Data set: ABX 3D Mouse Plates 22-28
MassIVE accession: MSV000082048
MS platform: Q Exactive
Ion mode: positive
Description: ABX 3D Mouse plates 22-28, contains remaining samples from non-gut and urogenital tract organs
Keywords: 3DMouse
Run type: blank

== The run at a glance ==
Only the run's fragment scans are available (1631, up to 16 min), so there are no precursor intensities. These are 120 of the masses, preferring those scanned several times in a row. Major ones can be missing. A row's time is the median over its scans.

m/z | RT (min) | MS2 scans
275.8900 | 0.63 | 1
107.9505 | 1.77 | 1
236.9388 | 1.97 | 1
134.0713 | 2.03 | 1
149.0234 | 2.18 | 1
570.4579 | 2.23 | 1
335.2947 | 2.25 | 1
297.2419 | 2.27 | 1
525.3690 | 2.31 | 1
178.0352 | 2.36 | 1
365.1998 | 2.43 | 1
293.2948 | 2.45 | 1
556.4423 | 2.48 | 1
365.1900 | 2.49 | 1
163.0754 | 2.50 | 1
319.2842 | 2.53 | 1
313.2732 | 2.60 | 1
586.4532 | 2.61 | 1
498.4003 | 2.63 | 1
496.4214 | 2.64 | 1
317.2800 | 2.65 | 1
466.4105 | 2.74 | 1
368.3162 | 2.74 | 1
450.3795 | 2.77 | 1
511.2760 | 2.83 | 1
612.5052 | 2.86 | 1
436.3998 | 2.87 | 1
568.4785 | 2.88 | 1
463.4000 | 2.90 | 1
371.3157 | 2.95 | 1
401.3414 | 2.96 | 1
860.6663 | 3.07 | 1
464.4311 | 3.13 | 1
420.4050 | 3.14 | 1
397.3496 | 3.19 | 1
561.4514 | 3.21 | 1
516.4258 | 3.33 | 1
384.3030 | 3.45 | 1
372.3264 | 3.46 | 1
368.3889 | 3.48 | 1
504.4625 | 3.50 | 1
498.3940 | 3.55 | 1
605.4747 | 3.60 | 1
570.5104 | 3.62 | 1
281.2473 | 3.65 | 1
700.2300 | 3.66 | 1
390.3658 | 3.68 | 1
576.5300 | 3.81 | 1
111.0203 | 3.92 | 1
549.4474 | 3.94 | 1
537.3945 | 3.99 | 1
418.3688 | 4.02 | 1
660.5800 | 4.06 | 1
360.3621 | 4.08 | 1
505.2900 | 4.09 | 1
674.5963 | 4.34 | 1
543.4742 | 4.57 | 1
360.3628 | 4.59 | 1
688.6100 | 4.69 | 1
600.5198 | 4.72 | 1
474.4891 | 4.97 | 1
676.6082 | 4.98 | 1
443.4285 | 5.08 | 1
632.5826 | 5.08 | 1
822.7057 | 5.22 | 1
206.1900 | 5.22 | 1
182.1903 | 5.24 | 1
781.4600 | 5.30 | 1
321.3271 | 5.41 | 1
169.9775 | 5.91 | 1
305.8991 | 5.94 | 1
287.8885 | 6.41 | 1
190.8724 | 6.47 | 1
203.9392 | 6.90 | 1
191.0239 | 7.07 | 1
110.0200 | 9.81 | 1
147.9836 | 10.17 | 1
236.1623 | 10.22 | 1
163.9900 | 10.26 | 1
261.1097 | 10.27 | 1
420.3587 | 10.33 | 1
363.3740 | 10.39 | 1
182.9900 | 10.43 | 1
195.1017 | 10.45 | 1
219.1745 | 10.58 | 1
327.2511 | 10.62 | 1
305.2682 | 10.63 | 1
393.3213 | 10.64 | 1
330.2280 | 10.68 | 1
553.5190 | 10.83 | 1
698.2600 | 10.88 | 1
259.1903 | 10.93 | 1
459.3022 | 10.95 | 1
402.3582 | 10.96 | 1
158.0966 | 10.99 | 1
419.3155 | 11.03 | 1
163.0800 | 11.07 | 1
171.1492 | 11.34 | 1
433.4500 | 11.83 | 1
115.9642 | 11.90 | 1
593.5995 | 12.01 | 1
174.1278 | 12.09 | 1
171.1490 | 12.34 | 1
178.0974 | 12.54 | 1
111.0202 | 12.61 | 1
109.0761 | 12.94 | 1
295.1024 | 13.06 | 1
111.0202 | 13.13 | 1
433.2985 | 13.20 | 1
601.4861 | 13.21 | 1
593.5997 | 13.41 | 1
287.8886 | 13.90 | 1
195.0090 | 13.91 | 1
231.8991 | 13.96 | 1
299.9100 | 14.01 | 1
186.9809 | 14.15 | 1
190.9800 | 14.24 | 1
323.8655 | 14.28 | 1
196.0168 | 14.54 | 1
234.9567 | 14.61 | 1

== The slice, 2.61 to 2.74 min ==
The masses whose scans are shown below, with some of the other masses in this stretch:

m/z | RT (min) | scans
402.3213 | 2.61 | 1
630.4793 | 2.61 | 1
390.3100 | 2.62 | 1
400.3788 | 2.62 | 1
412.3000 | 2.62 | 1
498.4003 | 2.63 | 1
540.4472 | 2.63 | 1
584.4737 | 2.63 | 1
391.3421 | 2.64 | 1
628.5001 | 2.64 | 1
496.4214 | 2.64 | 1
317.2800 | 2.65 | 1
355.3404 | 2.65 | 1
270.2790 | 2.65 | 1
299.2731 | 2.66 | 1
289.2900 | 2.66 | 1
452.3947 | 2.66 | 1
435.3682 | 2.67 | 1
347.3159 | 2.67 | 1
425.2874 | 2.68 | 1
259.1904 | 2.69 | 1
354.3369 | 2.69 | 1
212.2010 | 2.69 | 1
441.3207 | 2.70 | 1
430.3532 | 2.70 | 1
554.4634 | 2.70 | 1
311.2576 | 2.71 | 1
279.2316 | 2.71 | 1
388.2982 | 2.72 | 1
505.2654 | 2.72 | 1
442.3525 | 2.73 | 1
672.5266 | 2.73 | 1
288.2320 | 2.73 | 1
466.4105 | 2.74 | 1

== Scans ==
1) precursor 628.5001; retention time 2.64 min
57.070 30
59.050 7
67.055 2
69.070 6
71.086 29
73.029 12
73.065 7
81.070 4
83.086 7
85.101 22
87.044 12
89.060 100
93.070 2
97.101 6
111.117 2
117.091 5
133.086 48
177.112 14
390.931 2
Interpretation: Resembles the [M+NH4]+ spectrum of Polidocanol (CCCCCCCCCCCCOCCOCCOCCOCCOCCOCCOCCOCCOCCO, m/z 600.4681); the precursor differs by +C2H4. Formula C32H66O10, [M+NH4]+. Probably C2H4 more (chain two carbons longer, or two methyls); the site is not known. Treat the relationship as a lead only.
Fragment ions:
  177.112 = C8H17O4+
  133.086 = C6H13O3+
  117.091 = C6H13O2+
  111.117 = C8H15+
  97.101 = C7H13+
  89.060 = C4H9O2+
  87.044 = C4H7O2+
  85.101 = C6H13+
  83.086 = C6H11+
  73.065 = C4H9O+
  71.086 = C5H11+
  69.070 = C5H9+
  57.070 = C4H9+

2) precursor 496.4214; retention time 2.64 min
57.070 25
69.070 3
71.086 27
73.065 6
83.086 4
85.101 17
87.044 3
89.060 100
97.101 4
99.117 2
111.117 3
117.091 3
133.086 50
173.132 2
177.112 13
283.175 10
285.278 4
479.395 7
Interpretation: Tentatively 3,6,9,12,15,18-Hexaoxadotriacontan-1-ol, CCCCCCCCCCCCCCOCCOCCOCCOCCOCCOCCO or a related isomer (C26H54O7, [M+NH4]+). Likely class: Organooxygen compounds.
Structure candidates for C26H54O7 [M+NH4]+, most likely first:
  3,6,9,12,15,18-Hexaoxadotriacontan-1-ol, CCCCCCCCCCCCCCOCCOCCOCCOCCOCCOCCO (0.35)
  something else (0.65)
Fragment ions:
  479.395 = C26H55O7+ loss of NH3
  283.175 = C12H27O7+
  97.101 = C7H13+
  85.101 = C6H13+
  83.086 = C6H11+
  73.065 = C4H9O+
  71.086 = C5H11+
  57.070 = C4H9+

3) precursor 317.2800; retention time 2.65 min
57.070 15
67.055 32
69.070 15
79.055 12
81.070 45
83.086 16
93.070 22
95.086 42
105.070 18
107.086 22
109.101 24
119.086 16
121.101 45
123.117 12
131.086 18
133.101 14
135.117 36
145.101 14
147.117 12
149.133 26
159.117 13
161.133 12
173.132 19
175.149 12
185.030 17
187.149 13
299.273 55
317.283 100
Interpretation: Low-mass fragments fit 123.117 C9H15+, 109.101 C8H13+, 107.086 C8H11+, 105.070 C8H9+, 95.086 C7H11+, 93.070 C7H9+, 83.086 C6H11+, 81.070 C6H9+, 79.055 C6H7+, 69.070 C5H9+, 67.055 C5H7+, 57.070 C4H9+.

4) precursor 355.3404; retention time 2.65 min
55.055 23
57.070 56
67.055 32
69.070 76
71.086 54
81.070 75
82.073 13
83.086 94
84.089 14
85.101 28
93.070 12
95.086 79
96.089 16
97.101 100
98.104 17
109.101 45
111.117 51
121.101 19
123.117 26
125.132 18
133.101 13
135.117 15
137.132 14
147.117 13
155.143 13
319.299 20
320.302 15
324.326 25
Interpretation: Tentative composition C22H44NO2+. What was isolated is the M+1 isotope of that ion.

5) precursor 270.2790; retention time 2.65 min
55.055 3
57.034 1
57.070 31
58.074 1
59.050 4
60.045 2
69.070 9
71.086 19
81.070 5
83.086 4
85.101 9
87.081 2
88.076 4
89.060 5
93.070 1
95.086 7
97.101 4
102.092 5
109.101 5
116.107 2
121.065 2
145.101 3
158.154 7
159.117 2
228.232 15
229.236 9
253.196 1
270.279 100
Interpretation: C17H36NO+; most likely C17H35NO as [M+H]+. No structure assigned.
Fragment ions:
  270.279 = precursor
  228.232 = C14H30NO+ loss of C3H6
  158.154 = C9H20NO+
  116.107 = C6H14NO+
  109.101 = C8H13+
  102.092 = C5H12NO+
  97.101 = C7H13+
  95.086 = C7H11+
  93.070 = C7H9+
  88.076 = C4H10NO+
  87.081 = C5H11O+
  85.101 = C6H13+
  83.086 = C6H11+
  81.070 = C6H9+
  71.086 = C5H11+
  69.070 = C5H9+
  60.045 = C2H6NO+
  59.050 = C3H7O+
  57.070 = C4H9+
  57.034 = C3H5O+
  55.055 = C4H7+

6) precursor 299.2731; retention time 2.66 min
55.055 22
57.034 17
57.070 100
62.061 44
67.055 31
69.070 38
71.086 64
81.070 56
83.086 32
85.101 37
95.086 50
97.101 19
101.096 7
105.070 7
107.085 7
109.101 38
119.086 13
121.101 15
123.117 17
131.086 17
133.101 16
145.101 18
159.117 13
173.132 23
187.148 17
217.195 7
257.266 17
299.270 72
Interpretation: Tentative composition C22H35+. This ion alone may not settle the call.
Fragment ions:
  299.270 = precursor
  217.195 = C16H25+ loss of C6H10
  187.148 = C14H19+
  173.132 = C13H17+
  159.117 = C12H15+
  145.101 = C11H13+
  133.101 = C10H13+
  131.086 = C10H11+
  123.117 = C9H15+
  121.101 = C9H13+
  119.086 = C9H11+
  109.101 = C8H13+
  107.085 = C8H11+
  105.070 = C8H9+
  97.101 = C7H13+
  95.086 = C7H11+
  85.101 = C6H13+
  83.086 = C6H11+
  81.070 = C6H9+
  71.086 = C5H11+
  69.070 = C5H9+
  67.055 = C5H7+
  57.070 = C4H9+
  55.055 = C4H7+

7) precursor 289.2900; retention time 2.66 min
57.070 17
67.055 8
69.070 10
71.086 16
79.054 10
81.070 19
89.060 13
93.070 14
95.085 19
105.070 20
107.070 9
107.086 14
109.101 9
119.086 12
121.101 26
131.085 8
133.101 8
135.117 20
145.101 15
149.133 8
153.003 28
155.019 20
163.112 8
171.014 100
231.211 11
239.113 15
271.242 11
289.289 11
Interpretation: Low-mass fragments fit 149.133 C11H17+, 135.117 C10H15+, 133.101 C10H13+, 121.101 C9H13+, 119.086 C9H11+, 109.101 C8H13+, 107.086 C8H11+, 105.070 C8H9+, 95.085 C7H11+, 93.070 C7H9+, 89.060 C4H9O2+, 81.070 C6H9+, 79.054 C6H7+, 71.086 C5H11+, 69.070 C5H9+, 67.055 C5H7+, 57.070 C4H9+.

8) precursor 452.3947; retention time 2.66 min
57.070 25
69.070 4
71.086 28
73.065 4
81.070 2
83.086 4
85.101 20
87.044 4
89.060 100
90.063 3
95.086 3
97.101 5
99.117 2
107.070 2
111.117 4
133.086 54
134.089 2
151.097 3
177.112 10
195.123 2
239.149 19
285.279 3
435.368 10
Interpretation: Tentatively CCCCCCCCCCCCCCOCCOCCOCCOCCOCCO or a related isomer (C24H50O6, [M+NH4]+). Likely class: Organooxygen compounds.
Structure candidates for C24H50O6 [M+NH4]+, most likely first:
  CCCCCCCCCCCCCCOCCOCCOCCOCCOCCO (0.34)
  something else (0.66)
Fragment ions:
  435.368 = C24H51O6+ loss of NH3
  239.149 = C10H23O6+
  97.101 = C7H13+
  87.044 = C4H7O2+
  85.101 = C6H13+
  71.086 = C5H11+
  69.070 = C5H9+
  57.070 = C4H9+

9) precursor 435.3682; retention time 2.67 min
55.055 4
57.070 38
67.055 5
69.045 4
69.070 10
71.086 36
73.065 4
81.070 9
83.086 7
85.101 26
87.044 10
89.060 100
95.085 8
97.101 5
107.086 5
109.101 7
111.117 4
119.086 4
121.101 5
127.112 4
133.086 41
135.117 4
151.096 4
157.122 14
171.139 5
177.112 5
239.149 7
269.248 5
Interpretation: Appears at about the same time as scan 8, and the two masses fit one molecule, C24H50O6, as [M+NH4]+ there and [M+H]+ here. Tentatively CCCCCCCCCCCCCCOCCOCCOCCOCCOCCO or a related isomer (C24H50O6, [M+H]+). Likely class: Organooxygen compounds.
Fragment ions:
  239.149 = C10H23O6+
  171.139 = C10H19O2+
  157.122 = C9H17O2+
  151.096 = C6H15O4+
  121.101 = C9H13+
  111.117 = C8H15+
  109.101 = C8H13+
  107.086 = C8H11+
  97.101 = C7H13+
  95.085 = C7H11+
  87.044 = C4H7O2+
  85.101 = C6H13+
  83.086 = C6H11+
  81.070 = C6H9+
  73.065 = C4H9O+
  71.086 = C5H11+
  69.070 = C5H9+
  67.055 = C5H7+
  57.070 = C4H9+

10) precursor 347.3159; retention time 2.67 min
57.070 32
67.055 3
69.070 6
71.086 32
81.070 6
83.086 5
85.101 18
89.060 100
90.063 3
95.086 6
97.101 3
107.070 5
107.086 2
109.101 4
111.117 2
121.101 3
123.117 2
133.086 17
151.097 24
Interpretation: C20H43O4+; most likely C20H42O4 as [M+H]+. No structure assigned. Likely class: Organooxygen compounds.
Structure candidates for C20H42O4 [M+H]+, most likely first:
  2-[2-(2-tetradecoxyethoxy)ethoxy]ethanol, CCCCCCCCCCCCCCOCCOCCOCCO (0.54)
  something else (0.46)
Fragment ions:
  151.097 = C6H15O4+
  107.070 = C4H11O3+
  95.086 = C7H11+
  85.101 = C6H13+
  83.086 = C6H11+
  81.070 = C6H9+
  71.086 = C5H11+
  69.070 = C5H9+
  57.070 = C4H9+

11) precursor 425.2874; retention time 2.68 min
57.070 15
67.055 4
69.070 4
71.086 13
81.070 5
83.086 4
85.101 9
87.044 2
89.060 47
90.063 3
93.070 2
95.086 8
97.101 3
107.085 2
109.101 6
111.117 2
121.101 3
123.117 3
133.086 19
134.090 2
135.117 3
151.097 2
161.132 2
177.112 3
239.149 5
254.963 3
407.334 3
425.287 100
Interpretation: Low-mass fragments fit 135.117 C10H15+, 133.086 C6H13O3+, 123.117 C9H15+, 121.101 C9H13+, 109.101 C8H13+, 97.101 C7H13+, 95.086 C7H11+, 89.060 C4H9O2+, 85.101 C6H13+, 83.086 C6H11+, 81.070 C6H9+, 71.086 C5H11+, 69.070 C5H9+, 67.055 C5H7+, 57.070 C4H9+. Possible markers: 133.086 (polyethylene glycol unit), 89.060 (polyethylene glycol unit).

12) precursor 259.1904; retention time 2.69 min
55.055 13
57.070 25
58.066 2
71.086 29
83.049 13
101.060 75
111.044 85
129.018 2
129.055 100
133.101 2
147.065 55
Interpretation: Likely Mono(2-ethylhexyl) adipate, CCCCC(CC)COC(=O)CCCCC(=O)O or a close isomer (C14H26O4, [M+H]+). Likely class: Fatty Acyls.
Structure candidates for C14H26O4 [M+H]+, most likely first:
  Mono(2-ethylhexyl) adipate, CCCCC(CC)COC(=O)CCCCC(=O)O (0.20)
  Diisobutyl adipate, CC(C)COC(=O)CCCCC(=O)OCC(C)C (0.04)
  something else (0.76)
Fragment ions:
  147.065 = C6H11O4+
  129.055 = C6H9O3+
  111.044 = C6H7O2+
  101.060 = C5H9O2+
  83.049 = C5H7O+
  71.086 = C5H11+
  57.070 = C4H9+
  55.055 = C4H7+

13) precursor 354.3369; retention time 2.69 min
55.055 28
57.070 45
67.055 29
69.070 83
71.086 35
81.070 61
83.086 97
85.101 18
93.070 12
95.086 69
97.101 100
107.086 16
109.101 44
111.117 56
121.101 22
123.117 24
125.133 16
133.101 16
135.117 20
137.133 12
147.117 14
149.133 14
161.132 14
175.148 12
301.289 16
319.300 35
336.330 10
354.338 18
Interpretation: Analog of FA 22:1 amide; mass difference +15.9949, +O. Ion C22H44NO2+, neutral C22H43NO2. Reads as an extra oxygen (hydroxylated or oxidized form). The link is tentative.
Fragment ions:
  354.338 = precursor
  319.300 = C22H39O+ loss of H2O + NH3
  149.133 = C11H17+
  137.133 = C10H17+
  135.117 = C10H15+
  125.133 = C9H17+
  123.117 = C9H15+
  121.101 = C9H13+
  111.117 = C8H15+
  109.101 = C8H13+
  107.086 = C8H11+
  97.101 = C7H13+
  95.086 = C7H11+
  93.070 = C7H9+
  85.101 = C6H13+
  83.086 = C6H11+
  81.070 = C6H9+
  71.086 = C5H11+
  69.070 = C5H9+
  67.055 = C5H7+
  57.070 = C4H9+
  55.055 = C4H7+

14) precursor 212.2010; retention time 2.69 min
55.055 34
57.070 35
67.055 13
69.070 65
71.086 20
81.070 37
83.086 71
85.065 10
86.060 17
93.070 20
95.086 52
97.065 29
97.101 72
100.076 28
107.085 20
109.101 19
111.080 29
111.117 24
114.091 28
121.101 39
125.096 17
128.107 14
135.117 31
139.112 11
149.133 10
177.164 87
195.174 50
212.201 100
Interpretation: The ion is C13H26NO+.
Fragment ions:
  212.201 = precursor
  195.174 = C13H23O+ loss of NH3
  177.164 = C13H21+ loss of H2O + NH3
  149.133 = C11H17+
  139.112 = C9H15O+ loss of C4H11N
  135.117 = C10H15+
  128.107 = C7H14NO+ loss of C6H12
  125.096 = C8H13O+ loss of C5H13N
  114.091 = C6H12NO+ loss of C7H14
  111.117 = C8H15+
  111.080 = C7H11O+
  109.101 = C8H13+
  107.085 = C8H11+
  100.076 = C5H10NO+
  97.101 = C7H13+
  97.065 = C6H9O+
  95.086 = C7H11+
  93.070 = C7H9+
  86.060 = C4H8NO+
  85.065 = C5H9O+
  83.086 = C6H11+
  81.070 = C6H9+
  71.086 = C5H11+
  69.070 = C5H9+
  67.055 = C5H7+
  57.070 = C4H9+
  55.055 = C4H7+

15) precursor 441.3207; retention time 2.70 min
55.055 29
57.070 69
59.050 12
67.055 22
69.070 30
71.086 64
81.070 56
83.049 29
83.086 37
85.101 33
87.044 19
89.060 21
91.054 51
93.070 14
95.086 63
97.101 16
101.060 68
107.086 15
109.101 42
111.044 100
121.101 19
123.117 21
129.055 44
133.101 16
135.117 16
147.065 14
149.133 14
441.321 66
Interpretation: Tentative composition C25H45O6+.
Fragment ions:
  441.321 = precursor
  149.133 = C11H17+
  147.065 = C6H11O4+
  135.117 = C10H15+
  133.101 = C10H13+
  129.055 = C6H9O3+
  123.117 = C9H15+
  121.101 = C9H13+
  111.044 = C6H7O2+
  109.101 = C8H13+
  107.086 = C8H11+
  101.060 = C5H9O2+
  97.101 = C7H13+
  95.086 = C7H11+
  93.070 = C7H9+
  91.054 = C7H7+
  87.044 = C4H7O2+
  85.101 = C6H13+
  83.086 = C6H11+
  83.049 = C5H7O+
  81.070 = C6H9+
  71.086 = C5H11+
  69.070 = C5H9+
  67.055 = C5H7+
  59.050 = C3H7O+
  57.070 = C4H9+
  55.055 = C4H7+

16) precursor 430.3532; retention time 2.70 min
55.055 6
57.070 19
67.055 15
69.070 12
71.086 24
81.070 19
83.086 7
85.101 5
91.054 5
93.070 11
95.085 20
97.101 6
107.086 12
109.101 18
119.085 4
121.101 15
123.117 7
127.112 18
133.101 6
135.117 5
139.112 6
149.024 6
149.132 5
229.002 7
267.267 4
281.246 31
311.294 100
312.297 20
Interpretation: Low-mass fragments fit 149.132 C11H17+, 139.112 C9H15O+, 133.101 C10H13+, 127.112 C8H15O+, 123.117 C9H15+, 121.101 C9H13+, 109.101 C8H13+, 107.086 C8H11+, 97.101 C7H13+, 95.085 C7H11+, 93.070 C7H9+, 83.086 C6H11+, 81.070 C6H9+, 71.086 C5H11+, 69.070 C5H9+, 67.055 C5H7+, 57.070 C4H9+, 55.055 C4H7+.

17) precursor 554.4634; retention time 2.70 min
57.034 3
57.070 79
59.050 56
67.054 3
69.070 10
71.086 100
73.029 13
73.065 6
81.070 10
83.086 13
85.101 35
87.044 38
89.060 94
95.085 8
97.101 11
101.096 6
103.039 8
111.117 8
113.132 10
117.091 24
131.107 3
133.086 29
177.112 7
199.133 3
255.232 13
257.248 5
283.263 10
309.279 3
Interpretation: Tentatively CCCCCCCCCCCCCCCOCCOCCOCCOCCOCCOCCOCCO or a related isomer (C29H60O8, [M+NH4]+). Likely class: Organooxygen compounds.
Fragment ions:
  283.263 = C18H35O2+
  257.248 = C16H33O2+
  255.232 = C16H31O2+
  117.091 = C6H13O2+
  113.132 = C8H17+
  111.117 = C8H15+
  103.039 = C4H7O3+
  101.096 = C6H13O+
  97.101 = C7H13+
  95.085 = C7H11+
  87.044 = C4H7O2+
  85.101 = C6H13+
  83.086 = C6H11+
  81.070 = C6H9+
  73.065 = C4H9O+
  73.029 = C3H5O2+
  71.086 = C5H11+
  69.070 = C5H9+
  59.050 = C3H7O+
  57.070 = C4H9+

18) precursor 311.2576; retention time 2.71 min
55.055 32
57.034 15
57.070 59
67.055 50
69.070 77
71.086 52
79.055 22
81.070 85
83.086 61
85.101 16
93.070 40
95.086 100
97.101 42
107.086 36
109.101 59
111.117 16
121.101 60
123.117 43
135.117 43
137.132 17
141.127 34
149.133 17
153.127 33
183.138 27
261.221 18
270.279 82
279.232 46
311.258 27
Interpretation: Tentatively the lipid MG 16:1 (C19H36O4, [M+H-H2O]+).
Fragment ions:
  311.258 = precursor
  279.232 = C18H31O2+ loss of CH4O
  261.221 = C18H29O+
  183.138 = C11H19O2+
  153.127 = C10H17O+
  149.133 = C11H17+
  141.127 = C9H17O+
  137.132 = C10H17+
  135.117 = C10H15+
  123.117 = C9H15+
  121.101 = C9H13+
  111.117 = C8H15+
  109.101 = C8H13+
  107.086 = C8H11+
  97.101 = C7H13+
  95.086 = C7H11+
  93.070 = C7H9+
  85.101 = C6H13+
  83.086 = C6H11+
  81.070 = C6H9+
  79.055 = C6H7+
  71.086 = C5H11+
  69.070 = C5H9+
  67.055 = C5H7+
  57.070 = C4H9+
  57.034 = C3H5O+
  55.055 = C4H7+

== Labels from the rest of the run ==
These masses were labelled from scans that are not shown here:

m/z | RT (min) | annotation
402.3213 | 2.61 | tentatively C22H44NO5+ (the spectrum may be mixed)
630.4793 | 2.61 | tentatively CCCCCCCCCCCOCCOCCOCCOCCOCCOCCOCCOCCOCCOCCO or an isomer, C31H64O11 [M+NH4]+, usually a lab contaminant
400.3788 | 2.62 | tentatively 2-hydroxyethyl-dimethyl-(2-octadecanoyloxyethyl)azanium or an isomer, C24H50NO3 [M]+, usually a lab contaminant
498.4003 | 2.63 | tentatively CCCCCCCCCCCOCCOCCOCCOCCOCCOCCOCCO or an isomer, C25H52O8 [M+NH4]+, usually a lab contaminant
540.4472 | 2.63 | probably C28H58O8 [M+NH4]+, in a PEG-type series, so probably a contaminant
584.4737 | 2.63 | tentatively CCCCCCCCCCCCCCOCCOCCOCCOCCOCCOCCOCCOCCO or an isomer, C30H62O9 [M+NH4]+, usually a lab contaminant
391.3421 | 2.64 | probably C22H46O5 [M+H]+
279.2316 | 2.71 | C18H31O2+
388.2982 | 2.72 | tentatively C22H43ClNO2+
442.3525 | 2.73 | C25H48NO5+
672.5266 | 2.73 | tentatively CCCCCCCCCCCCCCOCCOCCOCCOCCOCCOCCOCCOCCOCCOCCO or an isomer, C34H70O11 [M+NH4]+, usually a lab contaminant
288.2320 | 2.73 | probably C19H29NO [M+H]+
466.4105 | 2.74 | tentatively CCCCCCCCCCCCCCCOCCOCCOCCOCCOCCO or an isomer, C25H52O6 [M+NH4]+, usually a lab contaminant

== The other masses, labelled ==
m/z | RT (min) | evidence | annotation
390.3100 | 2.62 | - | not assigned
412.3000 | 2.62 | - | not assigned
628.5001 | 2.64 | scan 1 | probably C32H66O10 [M+NH4]+, in a PEG-type series, so probably a contaminant
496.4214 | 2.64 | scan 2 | tentatively 3,6,9,12,15,18-Hexaoxadotriacontan-1-ol or an isomer, C26H54O7 [M+NH4]+, usually a lab contaminant
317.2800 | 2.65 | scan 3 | not assigned
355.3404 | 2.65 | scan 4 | perhaps an isotope peak of C22H44NO2+
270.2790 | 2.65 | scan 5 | probably C17H35NO [M+H]+
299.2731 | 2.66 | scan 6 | tentatively C22H35+
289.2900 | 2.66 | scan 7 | not assigned
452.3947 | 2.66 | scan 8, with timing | probably [M+NH4]+ of the molecule that gives 435.3682 (tentatively CCCCCCCCCCCCCCOCCOCCOCCOCCOCCO or an isomer), usually a lab contaminant
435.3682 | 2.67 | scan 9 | tentatively CCCCCCCCCCCCCCOCCOCCOCCOCCOCCO or an isomer, C24H50O6 [M+H]+, usually a lab contaminant
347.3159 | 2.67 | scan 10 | probably C20H42O4 [M+H]+
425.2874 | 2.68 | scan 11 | not assigned
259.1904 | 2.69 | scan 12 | likely Mono(2-ethylhexyl) adipate or an isomer, C14H26O4 [M+H]+, usually a lab contaminant
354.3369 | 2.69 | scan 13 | C22H44NO2+
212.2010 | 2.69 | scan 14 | C13H26NO+
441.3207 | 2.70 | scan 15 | tentatively C25H45O6+
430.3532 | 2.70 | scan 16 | not assigned
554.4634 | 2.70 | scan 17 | tentatively CCCCCCCCCCCCCCCOCCOCCOCCOCCOCCOCCOCCO or an isomer, C29H60O8 [M+NH4]+, usually a lab contaminant
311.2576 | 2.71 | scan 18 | tentatively MG 16:1, C19H36O4 [M+H-H2O]+
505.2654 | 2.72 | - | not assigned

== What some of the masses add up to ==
- At 2.67 min, 2 masses probably come from one molecule, tentatively CCCCCCCCCCCCCCOCCOCCOCCOCCOCCO or an isomer (C24H50O6), usually a lab contaminant: 435.3682 [M+H]+ and 452.3947 [M+NH4]+.